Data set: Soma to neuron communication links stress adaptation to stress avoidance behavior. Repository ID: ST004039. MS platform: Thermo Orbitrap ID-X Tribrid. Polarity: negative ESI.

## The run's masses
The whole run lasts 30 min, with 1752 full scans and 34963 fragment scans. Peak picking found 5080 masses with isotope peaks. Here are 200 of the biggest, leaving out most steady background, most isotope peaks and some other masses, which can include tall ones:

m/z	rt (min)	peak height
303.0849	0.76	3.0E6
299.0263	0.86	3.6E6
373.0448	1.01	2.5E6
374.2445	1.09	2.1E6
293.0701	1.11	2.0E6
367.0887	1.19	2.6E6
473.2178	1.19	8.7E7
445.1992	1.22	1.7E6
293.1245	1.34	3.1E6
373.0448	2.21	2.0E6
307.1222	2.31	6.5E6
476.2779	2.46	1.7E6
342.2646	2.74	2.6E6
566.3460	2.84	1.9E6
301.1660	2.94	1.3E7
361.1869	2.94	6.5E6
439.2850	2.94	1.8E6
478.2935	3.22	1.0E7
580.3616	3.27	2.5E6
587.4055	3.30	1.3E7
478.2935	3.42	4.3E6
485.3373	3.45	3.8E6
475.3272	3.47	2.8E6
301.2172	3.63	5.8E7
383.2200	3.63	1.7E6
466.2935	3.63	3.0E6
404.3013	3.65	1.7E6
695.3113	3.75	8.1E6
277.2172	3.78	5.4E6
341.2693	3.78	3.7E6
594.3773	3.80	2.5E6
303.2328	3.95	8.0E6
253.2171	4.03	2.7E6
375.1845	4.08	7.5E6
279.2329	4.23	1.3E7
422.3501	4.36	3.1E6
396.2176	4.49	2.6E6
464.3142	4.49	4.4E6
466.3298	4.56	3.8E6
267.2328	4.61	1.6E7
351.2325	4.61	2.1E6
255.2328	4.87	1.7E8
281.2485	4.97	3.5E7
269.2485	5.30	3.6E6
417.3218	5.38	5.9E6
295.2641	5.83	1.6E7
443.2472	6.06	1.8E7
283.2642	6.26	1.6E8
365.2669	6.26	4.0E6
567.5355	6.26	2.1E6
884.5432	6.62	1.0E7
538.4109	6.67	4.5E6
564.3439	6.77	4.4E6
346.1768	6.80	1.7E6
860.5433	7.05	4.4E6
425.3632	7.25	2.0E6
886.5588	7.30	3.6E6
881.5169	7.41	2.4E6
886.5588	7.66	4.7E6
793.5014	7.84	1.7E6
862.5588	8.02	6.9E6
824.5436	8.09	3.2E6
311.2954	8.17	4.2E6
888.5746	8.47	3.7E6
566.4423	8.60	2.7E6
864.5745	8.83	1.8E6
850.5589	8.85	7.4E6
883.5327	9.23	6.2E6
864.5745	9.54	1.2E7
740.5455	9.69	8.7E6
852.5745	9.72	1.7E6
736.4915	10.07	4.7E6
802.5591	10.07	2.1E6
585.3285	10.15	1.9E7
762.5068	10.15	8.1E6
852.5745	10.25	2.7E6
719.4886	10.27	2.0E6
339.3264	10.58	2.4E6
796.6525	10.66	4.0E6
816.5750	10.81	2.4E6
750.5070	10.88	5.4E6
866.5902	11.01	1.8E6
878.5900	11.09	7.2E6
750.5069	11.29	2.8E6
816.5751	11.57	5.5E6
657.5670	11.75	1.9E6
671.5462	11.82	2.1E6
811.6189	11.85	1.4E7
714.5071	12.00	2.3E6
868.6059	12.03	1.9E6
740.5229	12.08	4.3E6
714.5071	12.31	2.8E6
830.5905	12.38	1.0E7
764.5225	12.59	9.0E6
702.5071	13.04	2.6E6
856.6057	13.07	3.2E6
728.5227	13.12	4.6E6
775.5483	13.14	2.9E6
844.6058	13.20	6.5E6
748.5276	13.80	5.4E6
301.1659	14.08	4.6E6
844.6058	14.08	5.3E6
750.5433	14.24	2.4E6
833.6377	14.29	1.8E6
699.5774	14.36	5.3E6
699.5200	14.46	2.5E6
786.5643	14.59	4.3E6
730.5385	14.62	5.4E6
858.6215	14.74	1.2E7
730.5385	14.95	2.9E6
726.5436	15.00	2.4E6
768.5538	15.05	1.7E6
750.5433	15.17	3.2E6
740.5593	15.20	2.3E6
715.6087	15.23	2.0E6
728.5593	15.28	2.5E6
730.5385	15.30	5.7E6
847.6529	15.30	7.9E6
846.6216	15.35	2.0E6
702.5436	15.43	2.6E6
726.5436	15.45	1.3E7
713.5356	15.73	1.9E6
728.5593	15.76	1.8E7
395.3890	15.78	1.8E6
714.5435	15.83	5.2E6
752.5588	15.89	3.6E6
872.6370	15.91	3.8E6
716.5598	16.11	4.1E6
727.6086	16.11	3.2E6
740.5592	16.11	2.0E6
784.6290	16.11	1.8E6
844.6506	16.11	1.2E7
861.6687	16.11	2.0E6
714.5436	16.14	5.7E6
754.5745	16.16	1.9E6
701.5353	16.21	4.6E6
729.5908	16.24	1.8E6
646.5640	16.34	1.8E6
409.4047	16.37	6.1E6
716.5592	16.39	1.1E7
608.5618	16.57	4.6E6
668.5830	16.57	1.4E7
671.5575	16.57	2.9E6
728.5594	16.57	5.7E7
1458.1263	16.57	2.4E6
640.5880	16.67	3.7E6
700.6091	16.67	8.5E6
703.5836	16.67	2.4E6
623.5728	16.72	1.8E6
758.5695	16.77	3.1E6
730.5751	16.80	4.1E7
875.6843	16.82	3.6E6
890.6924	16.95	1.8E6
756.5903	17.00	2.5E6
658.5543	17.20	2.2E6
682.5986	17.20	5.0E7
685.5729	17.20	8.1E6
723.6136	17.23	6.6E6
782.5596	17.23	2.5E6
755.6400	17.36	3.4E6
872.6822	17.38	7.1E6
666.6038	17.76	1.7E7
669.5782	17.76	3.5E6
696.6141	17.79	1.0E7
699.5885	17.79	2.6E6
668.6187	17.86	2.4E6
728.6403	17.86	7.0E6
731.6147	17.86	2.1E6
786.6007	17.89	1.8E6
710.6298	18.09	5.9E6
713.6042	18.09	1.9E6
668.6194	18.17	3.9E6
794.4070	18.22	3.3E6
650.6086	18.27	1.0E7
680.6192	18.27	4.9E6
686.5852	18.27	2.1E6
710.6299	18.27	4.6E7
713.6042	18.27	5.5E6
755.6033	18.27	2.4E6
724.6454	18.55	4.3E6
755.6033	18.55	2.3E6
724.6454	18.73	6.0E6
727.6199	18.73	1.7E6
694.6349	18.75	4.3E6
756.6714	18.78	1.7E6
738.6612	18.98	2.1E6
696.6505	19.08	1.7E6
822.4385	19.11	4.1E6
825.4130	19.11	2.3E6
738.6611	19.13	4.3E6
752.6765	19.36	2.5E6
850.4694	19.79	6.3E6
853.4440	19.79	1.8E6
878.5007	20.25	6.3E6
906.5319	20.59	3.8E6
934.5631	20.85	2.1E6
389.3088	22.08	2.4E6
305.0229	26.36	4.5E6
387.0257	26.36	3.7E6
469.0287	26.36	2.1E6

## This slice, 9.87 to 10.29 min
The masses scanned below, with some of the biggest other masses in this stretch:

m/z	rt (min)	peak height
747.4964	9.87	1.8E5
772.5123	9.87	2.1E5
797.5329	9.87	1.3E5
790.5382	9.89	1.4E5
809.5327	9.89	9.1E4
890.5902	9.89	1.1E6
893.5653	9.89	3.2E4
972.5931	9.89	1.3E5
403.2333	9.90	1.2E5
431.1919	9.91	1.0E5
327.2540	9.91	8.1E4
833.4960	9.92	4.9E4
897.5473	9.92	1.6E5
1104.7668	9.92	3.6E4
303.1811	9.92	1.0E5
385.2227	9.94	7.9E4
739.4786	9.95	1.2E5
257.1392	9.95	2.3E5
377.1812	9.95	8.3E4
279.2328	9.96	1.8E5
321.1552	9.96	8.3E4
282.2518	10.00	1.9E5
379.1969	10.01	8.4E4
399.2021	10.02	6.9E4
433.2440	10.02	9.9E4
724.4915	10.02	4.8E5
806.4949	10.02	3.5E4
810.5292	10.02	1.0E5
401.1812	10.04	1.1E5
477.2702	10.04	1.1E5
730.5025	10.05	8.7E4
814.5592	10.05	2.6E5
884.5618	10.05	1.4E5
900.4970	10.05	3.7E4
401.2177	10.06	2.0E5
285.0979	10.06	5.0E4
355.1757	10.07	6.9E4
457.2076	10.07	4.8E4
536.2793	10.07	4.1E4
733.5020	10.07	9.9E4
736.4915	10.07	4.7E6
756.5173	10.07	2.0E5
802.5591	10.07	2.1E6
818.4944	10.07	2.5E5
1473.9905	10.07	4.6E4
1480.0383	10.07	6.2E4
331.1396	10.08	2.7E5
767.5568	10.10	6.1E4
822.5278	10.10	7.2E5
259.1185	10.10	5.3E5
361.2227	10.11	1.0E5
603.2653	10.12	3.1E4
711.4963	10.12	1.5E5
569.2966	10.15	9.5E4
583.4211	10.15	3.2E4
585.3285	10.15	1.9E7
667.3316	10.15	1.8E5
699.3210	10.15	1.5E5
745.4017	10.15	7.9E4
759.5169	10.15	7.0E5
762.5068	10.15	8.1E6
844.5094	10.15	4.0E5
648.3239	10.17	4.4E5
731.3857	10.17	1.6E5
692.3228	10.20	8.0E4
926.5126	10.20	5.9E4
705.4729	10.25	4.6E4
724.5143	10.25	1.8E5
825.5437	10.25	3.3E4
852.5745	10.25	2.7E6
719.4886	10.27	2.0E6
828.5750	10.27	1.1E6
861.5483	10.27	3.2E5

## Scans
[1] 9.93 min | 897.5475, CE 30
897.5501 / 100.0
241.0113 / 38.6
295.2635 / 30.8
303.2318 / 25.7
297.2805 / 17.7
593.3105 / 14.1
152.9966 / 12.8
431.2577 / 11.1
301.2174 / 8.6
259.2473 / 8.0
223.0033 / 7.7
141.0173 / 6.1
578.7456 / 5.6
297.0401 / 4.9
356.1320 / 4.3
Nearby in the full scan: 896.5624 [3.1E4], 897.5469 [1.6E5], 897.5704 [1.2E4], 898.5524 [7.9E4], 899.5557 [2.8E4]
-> Fragments are those of a phosphatidylinositol. Mass fits PI 19:1_20:4, C48H83O13P, as [M-H]-.
Peaks: m/z 897.5501 precursor; m/z 593.3105 C28H50O11P-; m/z 431.2577 C22H40O6P-; m/z 301.2174 C20H29O2-; m/z 297.2805 C19H37O2-; m/z 297.0401 C16H9O6-; m/z 295.2635 C19H35O2-; m/z 241.0113 C6H10O8P-; m/z 152.9966 C3H6O5P-

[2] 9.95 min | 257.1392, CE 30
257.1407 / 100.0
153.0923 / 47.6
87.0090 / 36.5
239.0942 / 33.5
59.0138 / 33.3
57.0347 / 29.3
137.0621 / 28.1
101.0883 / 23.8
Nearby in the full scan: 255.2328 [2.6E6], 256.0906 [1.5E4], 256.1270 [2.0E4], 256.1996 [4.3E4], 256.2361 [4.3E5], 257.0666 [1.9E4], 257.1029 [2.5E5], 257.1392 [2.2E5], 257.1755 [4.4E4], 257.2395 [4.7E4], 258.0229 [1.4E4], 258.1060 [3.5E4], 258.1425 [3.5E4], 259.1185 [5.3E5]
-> The ion is C13H21O5-.
Peaks: m/z 257.1407 precursor; m/z 153.0923 C9H13O2-; m/z 87.0090 C3H3O3-; m/z 59.0138 C2H3O2-; m/z 57.0347 C3H5O-

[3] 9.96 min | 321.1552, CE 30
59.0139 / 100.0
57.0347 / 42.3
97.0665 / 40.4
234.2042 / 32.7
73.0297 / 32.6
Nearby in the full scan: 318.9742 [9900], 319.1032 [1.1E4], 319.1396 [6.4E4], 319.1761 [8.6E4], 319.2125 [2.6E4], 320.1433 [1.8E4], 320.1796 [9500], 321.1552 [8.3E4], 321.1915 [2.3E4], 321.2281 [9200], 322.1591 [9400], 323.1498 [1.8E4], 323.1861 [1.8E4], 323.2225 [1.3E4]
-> The ion is C14H25O8-.
Peaks: m/z 97.0665 C6H9O-; m/z 73.0297 C3H5O2-; m/z 59.0139 C2H3O2-; m/z 57.0347 C3H5O-

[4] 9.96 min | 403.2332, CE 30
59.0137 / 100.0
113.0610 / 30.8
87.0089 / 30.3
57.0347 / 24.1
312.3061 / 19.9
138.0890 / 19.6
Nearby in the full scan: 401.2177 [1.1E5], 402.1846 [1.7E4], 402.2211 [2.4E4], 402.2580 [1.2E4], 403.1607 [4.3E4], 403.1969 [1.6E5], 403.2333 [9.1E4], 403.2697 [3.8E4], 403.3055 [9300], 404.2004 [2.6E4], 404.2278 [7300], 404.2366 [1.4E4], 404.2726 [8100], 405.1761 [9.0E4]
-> The ion is C20H35O8-.
Peaks: m/z 113.0610 C6H9O2-; m/z 87.0089 C3H3O3-; m/z 59.0137 C2H3O2-; m/z 57.0347 C3H5O-

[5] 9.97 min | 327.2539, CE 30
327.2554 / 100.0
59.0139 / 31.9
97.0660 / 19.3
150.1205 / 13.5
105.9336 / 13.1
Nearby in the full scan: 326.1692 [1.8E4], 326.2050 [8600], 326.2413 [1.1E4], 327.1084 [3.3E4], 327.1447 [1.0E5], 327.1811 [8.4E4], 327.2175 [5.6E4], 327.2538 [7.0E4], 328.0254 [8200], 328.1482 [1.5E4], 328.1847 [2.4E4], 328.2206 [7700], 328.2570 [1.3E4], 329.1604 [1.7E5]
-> The ion is C19H35O4-.
Peaks: m/z 327.2554 precursor; m/z 97.0660 C6H9O-; m/z 59.0139 C2H3O2-

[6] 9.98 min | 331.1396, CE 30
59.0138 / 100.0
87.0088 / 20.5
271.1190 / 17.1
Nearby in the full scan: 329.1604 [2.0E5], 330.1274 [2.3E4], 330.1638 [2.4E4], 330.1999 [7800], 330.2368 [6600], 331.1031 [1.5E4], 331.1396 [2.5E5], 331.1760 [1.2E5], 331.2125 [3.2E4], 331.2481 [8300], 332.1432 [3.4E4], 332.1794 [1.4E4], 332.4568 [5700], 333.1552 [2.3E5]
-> The ion is C15H23O8-.
Peaks: m/z 271.1190 C13H19O6- (C2H4O2 lost); m/z 87.0088 C3H3O3-; m/z 59.0138 C2H3O2-

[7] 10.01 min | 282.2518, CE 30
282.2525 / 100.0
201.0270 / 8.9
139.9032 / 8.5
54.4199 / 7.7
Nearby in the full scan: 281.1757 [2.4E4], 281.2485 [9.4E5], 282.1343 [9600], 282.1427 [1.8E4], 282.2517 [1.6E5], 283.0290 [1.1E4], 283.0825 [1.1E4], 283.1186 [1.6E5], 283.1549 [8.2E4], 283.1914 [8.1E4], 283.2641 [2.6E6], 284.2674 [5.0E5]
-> Ion formula probably C18H33O2-. What was isolated is the M+1 isotope of that ion.

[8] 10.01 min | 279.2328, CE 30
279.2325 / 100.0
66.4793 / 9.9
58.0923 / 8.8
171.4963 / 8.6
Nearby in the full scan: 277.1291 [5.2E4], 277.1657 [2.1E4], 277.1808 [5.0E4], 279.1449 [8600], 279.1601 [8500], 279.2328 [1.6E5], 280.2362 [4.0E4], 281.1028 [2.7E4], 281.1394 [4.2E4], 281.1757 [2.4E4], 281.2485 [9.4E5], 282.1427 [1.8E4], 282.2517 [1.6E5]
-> The ion is C18H31O2-. Possibly formed in the source.

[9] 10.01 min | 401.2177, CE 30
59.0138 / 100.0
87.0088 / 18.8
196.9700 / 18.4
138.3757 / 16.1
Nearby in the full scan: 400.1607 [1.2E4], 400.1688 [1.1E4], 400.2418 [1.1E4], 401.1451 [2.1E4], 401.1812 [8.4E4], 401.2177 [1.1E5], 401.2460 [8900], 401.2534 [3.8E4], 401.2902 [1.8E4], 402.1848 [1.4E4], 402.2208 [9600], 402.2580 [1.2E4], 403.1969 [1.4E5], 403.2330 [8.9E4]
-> The ion is C20H33O8-. The spectrum may be mixed.
Peaks: m/z 87.0088 C3H3O3-; m/z 59.0138 C2H3O2-

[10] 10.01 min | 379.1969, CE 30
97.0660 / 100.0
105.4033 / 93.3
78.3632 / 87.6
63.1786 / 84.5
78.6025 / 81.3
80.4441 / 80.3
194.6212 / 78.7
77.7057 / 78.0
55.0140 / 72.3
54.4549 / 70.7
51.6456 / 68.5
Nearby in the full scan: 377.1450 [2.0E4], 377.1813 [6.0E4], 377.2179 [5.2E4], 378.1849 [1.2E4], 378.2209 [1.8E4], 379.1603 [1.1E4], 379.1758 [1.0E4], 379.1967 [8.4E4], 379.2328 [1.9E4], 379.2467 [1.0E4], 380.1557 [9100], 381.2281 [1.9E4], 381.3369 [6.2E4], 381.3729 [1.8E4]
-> The ion is C17H31O9-. A better scan would help confirm this. Some main peaks are unassigned, so the spectrum may be mixed.

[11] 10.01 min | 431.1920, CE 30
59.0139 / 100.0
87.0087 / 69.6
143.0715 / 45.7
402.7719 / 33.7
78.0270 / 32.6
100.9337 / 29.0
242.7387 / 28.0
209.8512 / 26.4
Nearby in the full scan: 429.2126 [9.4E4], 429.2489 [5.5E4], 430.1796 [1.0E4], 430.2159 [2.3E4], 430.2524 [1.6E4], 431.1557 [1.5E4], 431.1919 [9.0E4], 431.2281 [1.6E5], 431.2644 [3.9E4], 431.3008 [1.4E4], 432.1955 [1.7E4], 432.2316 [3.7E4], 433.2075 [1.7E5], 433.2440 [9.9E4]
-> Ion formula probably C20H31O10-. A better scan would help confirm this. The spectrum may be mixed.
Peaks: m/z 143.0715 C7H11O3-; m/z 87.0087 C3H3O3-; m/z 59.0139 C2H3O2-

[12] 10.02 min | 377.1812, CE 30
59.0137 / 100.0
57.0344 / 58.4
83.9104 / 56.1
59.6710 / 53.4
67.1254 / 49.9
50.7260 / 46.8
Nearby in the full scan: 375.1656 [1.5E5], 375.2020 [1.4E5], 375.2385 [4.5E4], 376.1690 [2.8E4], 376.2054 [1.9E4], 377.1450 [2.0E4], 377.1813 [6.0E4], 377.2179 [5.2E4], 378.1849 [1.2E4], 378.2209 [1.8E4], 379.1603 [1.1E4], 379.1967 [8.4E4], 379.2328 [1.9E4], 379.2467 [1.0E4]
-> Ion formula probably C17H29O9-. Some main peaks are unassigned, so the spectrum may be mixed. The spectrum may be mixed.

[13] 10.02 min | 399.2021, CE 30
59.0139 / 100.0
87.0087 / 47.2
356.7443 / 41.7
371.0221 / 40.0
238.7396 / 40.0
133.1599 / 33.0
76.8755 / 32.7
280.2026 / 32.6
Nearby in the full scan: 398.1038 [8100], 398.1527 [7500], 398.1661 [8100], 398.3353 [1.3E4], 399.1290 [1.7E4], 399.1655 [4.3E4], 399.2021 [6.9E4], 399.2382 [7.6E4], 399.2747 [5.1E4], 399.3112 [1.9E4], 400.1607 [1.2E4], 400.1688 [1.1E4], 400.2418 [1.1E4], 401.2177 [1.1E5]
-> Ion formula probably C20H31O8-. A better scan would help confirm this. Some main peaks are unassigned, so the spectrum may be mixed. The spectrum may be mixed.

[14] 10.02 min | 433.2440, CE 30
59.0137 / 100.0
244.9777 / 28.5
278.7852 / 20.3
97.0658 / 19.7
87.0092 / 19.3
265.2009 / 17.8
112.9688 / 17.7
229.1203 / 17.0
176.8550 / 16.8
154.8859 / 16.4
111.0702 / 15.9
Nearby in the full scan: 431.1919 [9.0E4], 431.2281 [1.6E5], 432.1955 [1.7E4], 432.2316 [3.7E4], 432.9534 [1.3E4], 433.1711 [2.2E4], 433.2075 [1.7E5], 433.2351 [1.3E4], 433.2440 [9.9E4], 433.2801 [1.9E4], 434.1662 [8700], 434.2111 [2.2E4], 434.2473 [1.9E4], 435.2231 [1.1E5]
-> Ion formula probably C21H37O9-. This ion alone may not settle the call. The spectrum may be mixed.

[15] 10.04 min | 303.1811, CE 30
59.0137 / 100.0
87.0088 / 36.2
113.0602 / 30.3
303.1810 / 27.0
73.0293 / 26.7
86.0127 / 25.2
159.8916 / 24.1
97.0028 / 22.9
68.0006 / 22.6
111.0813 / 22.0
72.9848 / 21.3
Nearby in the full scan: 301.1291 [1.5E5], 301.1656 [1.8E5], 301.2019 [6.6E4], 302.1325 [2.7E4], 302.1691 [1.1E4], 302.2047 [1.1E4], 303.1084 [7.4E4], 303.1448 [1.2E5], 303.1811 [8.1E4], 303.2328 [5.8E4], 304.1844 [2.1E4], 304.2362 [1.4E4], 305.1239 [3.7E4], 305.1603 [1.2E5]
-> Ion formula probably C15H27O6-. The spectrum may be mixed.
Peaks: m/z 303.1810 precursor; m/z 113.0602 C6H9O2-; m/z 111.0813 C7H11O-; m/z 87.0088 C3H3O3-; m/z 73.0293 C3H5O2-; m/z 59.0137 C2H3O2-

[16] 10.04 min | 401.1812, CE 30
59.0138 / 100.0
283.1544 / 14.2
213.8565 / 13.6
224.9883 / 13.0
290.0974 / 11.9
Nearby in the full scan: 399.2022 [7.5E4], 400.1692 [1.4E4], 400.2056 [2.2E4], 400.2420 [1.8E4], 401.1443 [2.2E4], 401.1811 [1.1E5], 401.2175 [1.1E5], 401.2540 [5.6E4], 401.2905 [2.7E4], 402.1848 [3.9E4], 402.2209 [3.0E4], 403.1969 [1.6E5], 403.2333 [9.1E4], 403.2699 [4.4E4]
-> Ion formula probably C19H29O9-. The spectrum may be mixed.
Peaks: m/z 283.1544 C15H23O5-; m/z 59.0138 C2H3O2-

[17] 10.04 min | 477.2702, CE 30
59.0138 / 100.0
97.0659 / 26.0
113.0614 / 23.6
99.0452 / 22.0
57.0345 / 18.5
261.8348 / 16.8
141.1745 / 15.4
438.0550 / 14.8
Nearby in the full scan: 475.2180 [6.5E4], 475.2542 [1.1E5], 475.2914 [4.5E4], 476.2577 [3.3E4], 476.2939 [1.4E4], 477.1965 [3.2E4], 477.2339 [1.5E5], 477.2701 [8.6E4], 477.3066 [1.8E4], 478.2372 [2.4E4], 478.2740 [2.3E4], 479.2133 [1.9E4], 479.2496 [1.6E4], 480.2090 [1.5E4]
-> Ion formula probably C23H41O10-. This ion alone may not settle the call. The spectrum may be mixed.
Peaks: m/z 113.0614 C6H9O2-; m/z 99.0452 C5H7O2-; m/z 97.0659 C6H9O-; m/z 59.0138 C2H3O2-; m/z 57.0345 C3H5O-

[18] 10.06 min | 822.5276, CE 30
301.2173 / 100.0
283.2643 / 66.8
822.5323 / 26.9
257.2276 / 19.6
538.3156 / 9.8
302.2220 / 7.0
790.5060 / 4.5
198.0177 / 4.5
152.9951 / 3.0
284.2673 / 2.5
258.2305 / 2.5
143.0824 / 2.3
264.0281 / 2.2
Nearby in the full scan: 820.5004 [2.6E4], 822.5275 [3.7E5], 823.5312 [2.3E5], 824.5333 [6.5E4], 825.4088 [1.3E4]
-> Ion C45H77NO10P-, likely [M-H]- of C45H78NO10P; structure open. Class: Glycerophospholipids.
Peaks: m/z 822.5323 precursor; m/z 538.3156 C25H49NO9P-; m/z 301.2173 C20H29O2-; m/z 283.2643 C18H35O2-; m/z 257.2276 C19H29-; m/z 198.0177 C4H9NO6P-
Possible structures for C45H78NO10P [M-H]- (probability): CCC=CCC=CCC=CCC=CCC=CCCCC(=O)OC(COC(=O)CCCCCCCCCCCCCCCCC)COP(=O)(O)OCCNC(=O)OC (in silico), p=10%; not listed, p=90%

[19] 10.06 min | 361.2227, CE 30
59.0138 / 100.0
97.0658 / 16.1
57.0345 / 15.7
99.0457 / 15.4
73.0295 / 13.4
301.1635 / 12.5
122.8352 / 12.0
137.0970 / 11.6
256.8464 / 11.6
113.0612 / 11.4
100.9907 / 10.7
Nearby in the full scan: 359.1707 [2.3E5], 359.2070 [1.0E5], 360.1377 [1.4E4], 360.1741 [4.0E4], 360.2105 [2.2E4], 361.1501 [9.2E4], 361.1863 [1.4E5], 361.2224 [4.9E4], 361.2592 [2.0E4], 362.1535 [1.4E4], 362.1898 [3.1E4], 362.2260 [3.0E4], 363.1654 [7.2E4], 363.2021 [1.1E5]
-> No confident match or formula. The spectrum may be mixed.

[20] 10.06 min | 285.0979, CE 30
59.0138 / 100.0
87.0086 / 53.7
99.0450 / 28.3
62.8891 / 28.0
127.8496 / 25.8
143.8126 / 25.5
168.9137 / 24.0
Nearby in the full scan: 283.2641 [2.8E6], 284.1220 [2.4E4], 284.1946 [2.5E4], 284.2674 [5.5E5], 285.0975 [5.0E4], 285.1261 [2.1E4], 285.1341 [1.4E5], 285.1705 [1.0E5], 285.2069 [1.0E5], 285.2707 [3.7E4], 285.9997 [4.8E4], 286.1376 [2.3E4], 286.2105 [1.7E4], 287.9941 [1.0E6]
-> Ion formula probably C13H17O7-. A better scan would help confirm this. The spectrum may be mixed.
Peaks: m/z 99.0450 C5H7O2-; m/z 87.0086 C3H3O3-; m/z 59.0138 C2H3O2-

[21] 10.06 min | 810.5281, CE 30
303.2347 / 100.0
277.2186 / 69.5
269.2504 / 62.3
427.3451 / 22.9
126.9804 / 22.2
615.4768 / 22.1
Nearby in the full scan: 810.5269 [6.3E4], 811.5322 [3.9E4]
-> Ion formula probably C44H77NO10P-.

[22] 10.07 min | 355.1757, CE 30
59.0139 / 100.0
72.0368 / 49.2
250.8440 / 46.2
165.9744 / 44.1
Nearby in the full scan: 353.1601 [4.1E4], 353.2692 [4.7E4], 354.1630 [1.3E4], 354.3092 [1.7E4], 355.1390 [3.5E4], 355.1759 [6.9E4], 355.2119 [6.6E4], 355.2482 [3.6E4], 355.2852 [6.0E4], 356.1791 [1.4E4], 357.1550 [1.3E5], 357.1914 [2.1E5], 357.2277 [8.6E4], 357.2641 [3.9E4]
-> Ion formula probably C18H27O7-. A better scan would help confirm this. The spectrum may be mixed.

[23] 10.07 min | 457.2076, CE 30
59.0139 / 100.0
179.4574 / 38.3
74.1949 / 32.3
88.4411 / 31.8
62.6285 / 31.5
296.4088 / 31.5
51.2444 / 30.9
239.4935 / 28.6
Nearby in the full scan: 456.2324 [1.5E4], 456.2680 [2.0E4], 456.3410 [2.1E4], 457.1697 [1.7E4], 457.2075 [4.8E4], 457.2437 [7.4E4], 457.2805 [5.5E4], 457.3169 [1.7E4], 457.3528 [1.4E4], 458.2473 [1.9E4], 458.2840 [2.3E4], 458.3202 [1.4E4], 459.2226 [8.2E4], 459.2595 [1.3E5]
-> Ion formula probably C22H33O10-. This ion alone may not settle the call. Some main peaks are unassigned, so the spectrum may be mixed. The spectrum may be mixed.

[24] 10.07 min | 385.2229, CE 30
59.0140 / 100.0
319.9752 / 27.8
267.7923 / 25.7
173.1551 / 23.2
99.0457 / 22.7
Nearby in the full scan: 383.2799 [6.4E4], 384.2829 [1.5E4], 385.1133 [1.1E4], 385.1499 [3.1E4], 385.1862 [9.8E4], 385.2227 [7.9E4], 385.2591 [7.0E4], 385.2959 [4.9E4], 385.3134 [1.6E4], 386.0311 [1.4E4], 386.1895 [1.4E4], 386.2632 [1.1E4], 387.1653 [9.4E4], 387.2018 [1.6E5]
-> Ion formula probably C20H33O7-. The spectrum may be mixed.
Peaks: m/z 173.1551 C10H21O2-; m/z 99.0457 C5H7O2-; m/z 59.0140 C2H3O2-

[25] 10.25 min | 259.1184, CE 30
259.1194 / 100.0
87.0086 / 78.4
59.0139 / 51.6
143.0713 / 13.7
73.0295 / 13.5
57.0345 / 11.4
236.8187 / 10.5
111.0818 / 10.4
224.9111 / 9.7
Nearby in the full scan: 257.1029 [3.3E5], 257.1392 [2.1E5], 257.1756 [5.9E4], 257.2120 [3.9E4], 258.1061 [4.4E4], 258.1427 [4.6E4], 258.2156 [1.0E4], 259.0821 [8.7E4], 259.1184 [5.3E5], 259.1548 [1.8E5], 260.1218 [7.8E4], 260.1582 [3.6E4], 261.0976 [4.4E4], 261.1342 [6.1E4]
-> The ion is C12H19O6-.
Peaks: m/z 259.1194 precursor; m/z 143.0713 C7H11O3-; m/z 111.0818 C7H11O-; m/z 87.0086 C3H3O3-; m/z 73.0295 C3H5O2-; m/z 59.0139 C2H3O2-; m/z 57.0345 C3H5O-

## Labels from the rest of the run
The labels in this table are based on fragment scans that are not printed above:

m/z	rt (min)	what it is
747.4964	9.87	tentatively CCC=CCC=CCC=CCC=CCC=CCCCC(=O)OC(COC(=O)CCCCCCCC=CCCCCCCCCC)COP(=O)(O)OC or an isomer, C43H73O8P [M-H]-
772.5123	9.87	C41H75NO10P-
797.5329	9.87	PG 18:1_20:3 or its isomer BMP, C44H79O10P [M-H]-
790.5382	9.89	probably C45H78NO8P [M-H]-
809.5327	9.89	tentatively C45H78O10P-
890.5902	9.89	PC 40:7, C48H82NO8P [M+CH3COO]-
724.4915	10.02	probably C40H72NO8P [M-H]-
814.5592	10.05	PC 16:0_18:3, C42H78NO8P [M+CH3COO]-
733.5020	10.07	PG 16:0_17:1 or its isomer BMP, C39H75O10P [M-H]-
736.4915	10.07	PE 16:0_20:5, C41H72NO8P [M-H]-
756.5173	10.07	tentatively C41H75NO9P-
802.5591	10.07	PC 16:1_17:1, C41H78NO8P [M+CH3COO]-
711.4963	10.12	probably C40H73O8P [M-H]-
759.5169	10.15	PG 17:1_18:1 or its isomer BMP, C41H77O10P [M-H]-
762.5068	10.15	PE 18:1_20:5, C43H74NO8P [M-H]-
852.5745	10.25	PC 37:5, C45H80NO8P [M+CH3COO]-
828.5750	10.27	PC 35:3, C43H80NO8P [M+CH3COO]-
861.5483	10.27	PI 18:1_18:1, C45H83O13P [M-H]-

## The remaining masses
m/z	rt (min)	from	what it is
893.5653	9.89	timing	probably [M+NO3]- of the molecule that gives 890.5902 (PC 40:7)
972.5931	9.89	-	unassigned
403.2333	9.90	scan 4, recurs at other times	C20H35O8- (perhaps background, or a peak's tail)
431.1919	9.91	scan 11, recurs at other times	tentatively C20H31O10- (the spectrum may be mixed) (perhaps background, or a peak's tail)
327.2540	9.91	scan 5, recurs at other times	C19H35O4- (perhaps background, or a peak's tail)
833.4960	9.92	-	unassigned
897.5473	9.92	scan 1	PI 19:1_20:4, C48H83O13P [M-H]-
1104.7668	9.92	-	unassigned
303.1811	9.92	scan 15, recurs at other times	tentatively C15H27O6- (the spectrum may be mixed) (perhaps background, or a peak's tail)
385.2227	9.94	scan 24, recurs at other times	tentatively C20H33O7- (the spectrum may be mixed) (perhaps background, or a peak's tail)
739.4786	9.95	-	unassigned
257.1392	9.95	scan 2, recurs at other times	C13H21O5- (perhaps background, or a peak's tail)
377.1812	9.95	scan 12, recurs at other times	tentatively C17H29O9- (the spectrum may be mixed) (perhaps background, or a peak's tail)
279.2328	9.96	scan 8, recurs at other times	probably C18H31O2- (perhaps background, or a peak's tail)
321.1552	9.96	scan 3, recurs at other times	C14H25O8- (perhaps background, or a peak's tail)
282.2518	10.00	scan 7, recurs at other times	perhaps an isotope peak of C18H33O2- (perhaps background, or a peak's tail)
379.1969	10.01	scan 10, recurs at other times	probably C17H31O9- (the spectrum may be mixed) (perhaps background, or a peak's tail)
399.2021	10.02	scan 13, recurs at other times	tentatively C20H31O8- (the spectrum may be mixed) (perhaps background, or a peak's tail)
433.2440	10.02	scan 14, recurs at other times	tentatively C21H37O9- (the spectrum may be mixed) (perhaps background, or a peak's tail)
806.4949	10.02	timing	probably [M-H+CH3COONa]- of the molecule that gives 724.4915 (C40H72NO8P)
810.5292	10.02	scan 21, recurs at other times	tentatively C44H77NO10P- (perhaps background, or a peak's tail)
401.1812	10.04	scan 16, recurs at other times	tentatively C19H29O9- (the spectrum may be mixed) (perhaps background, or a peak's tail)
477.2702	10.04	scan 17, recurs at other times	tentatively C23H41O10- (the spectrum may be mixed) (perhaps background, or a peak's tail)
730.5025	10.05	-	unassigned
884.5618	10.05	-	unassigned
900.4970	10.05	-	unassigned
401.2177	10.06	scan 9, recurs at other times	C20H33O8- (the spectrum may be mixed) (perhaps background, or a peak's tail)
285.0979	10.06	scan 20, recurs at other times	tentatively C13H17O7- (the spectrum may be mixed) (perhaps background, or a peak's tail)
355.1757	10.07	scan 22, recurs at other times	tentatively C18H27O7- (the spectrum may be mixed) (perhaps background, or a peak's tail)
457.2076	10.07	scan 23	tentatively C22H33O10- (the spectrum may be mixed)
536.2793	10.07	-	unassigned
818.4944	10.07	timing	probably [M-H+CH3COONa]- of the molecule that gives 736.4915 (PE 16:0_20:5)
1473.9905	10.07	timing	probably [2M-H]- of the molecule that gives 736.4915 (PE 16:0_20:5)
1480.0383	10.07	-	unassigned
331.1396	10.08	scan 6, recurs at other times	C15H23O8- (perhaps background, or a peak's tail)
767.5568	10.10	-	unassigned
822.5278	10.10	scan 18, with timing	probably C45H78NO10P [M-H]-, though it may just be [M-H+HCOONa]- of the molecule that gives 814.5592 (PC 16:0_18:3)
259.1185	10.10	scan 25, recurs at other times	C12H19O6- (perhaps background, or a peak's tail)
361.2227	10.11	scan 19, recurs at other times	unassigned (perhaps background, or a peak's tail)
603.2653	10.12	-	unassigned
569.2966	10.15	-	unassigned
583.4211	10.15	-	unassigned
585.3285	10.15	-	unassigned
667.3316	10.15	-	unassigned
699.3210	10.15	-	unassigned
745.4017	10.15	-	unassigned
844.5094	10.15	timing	probably [M-H+CH3COONa]- of the molecule that gives 762.5068 (PE 18:1_20:5)
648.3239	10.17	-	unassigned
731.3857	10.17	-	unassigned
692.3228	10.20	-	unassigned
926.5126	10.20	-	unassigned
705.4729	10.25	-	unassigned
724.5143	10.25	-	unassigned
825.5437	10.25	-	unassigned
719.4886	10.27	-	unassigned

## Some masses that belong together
- At 9.89 min, 2 masses probably come from one molecule, PC 40:7 (C48H82NO8P): 890.5902 [M+CH3COO]- and 893.5653 [M+NO3]-.
- At 10.02 min, 2 masses probably come from one molecule, C40H72NO8P: 724.4915 [M-H]- and 806.4949 [M-H+CH3COONa]-.
- At 10.07 min, 3 masses probably come from one molecule, PE 16:0_20:5 (C41H72NO8P): 736.4915 [M-H]-, 818.4944 [M-H+CH3COONa]- and 1473.9905 [2M-H]-.
- At 10.15 min, 2 masses probably come from one molecule, PE 18:1_20:5 (C43H74NO8P): 762.5068 [M-H]- and 844.5094 [M-H+CH3COONa]-.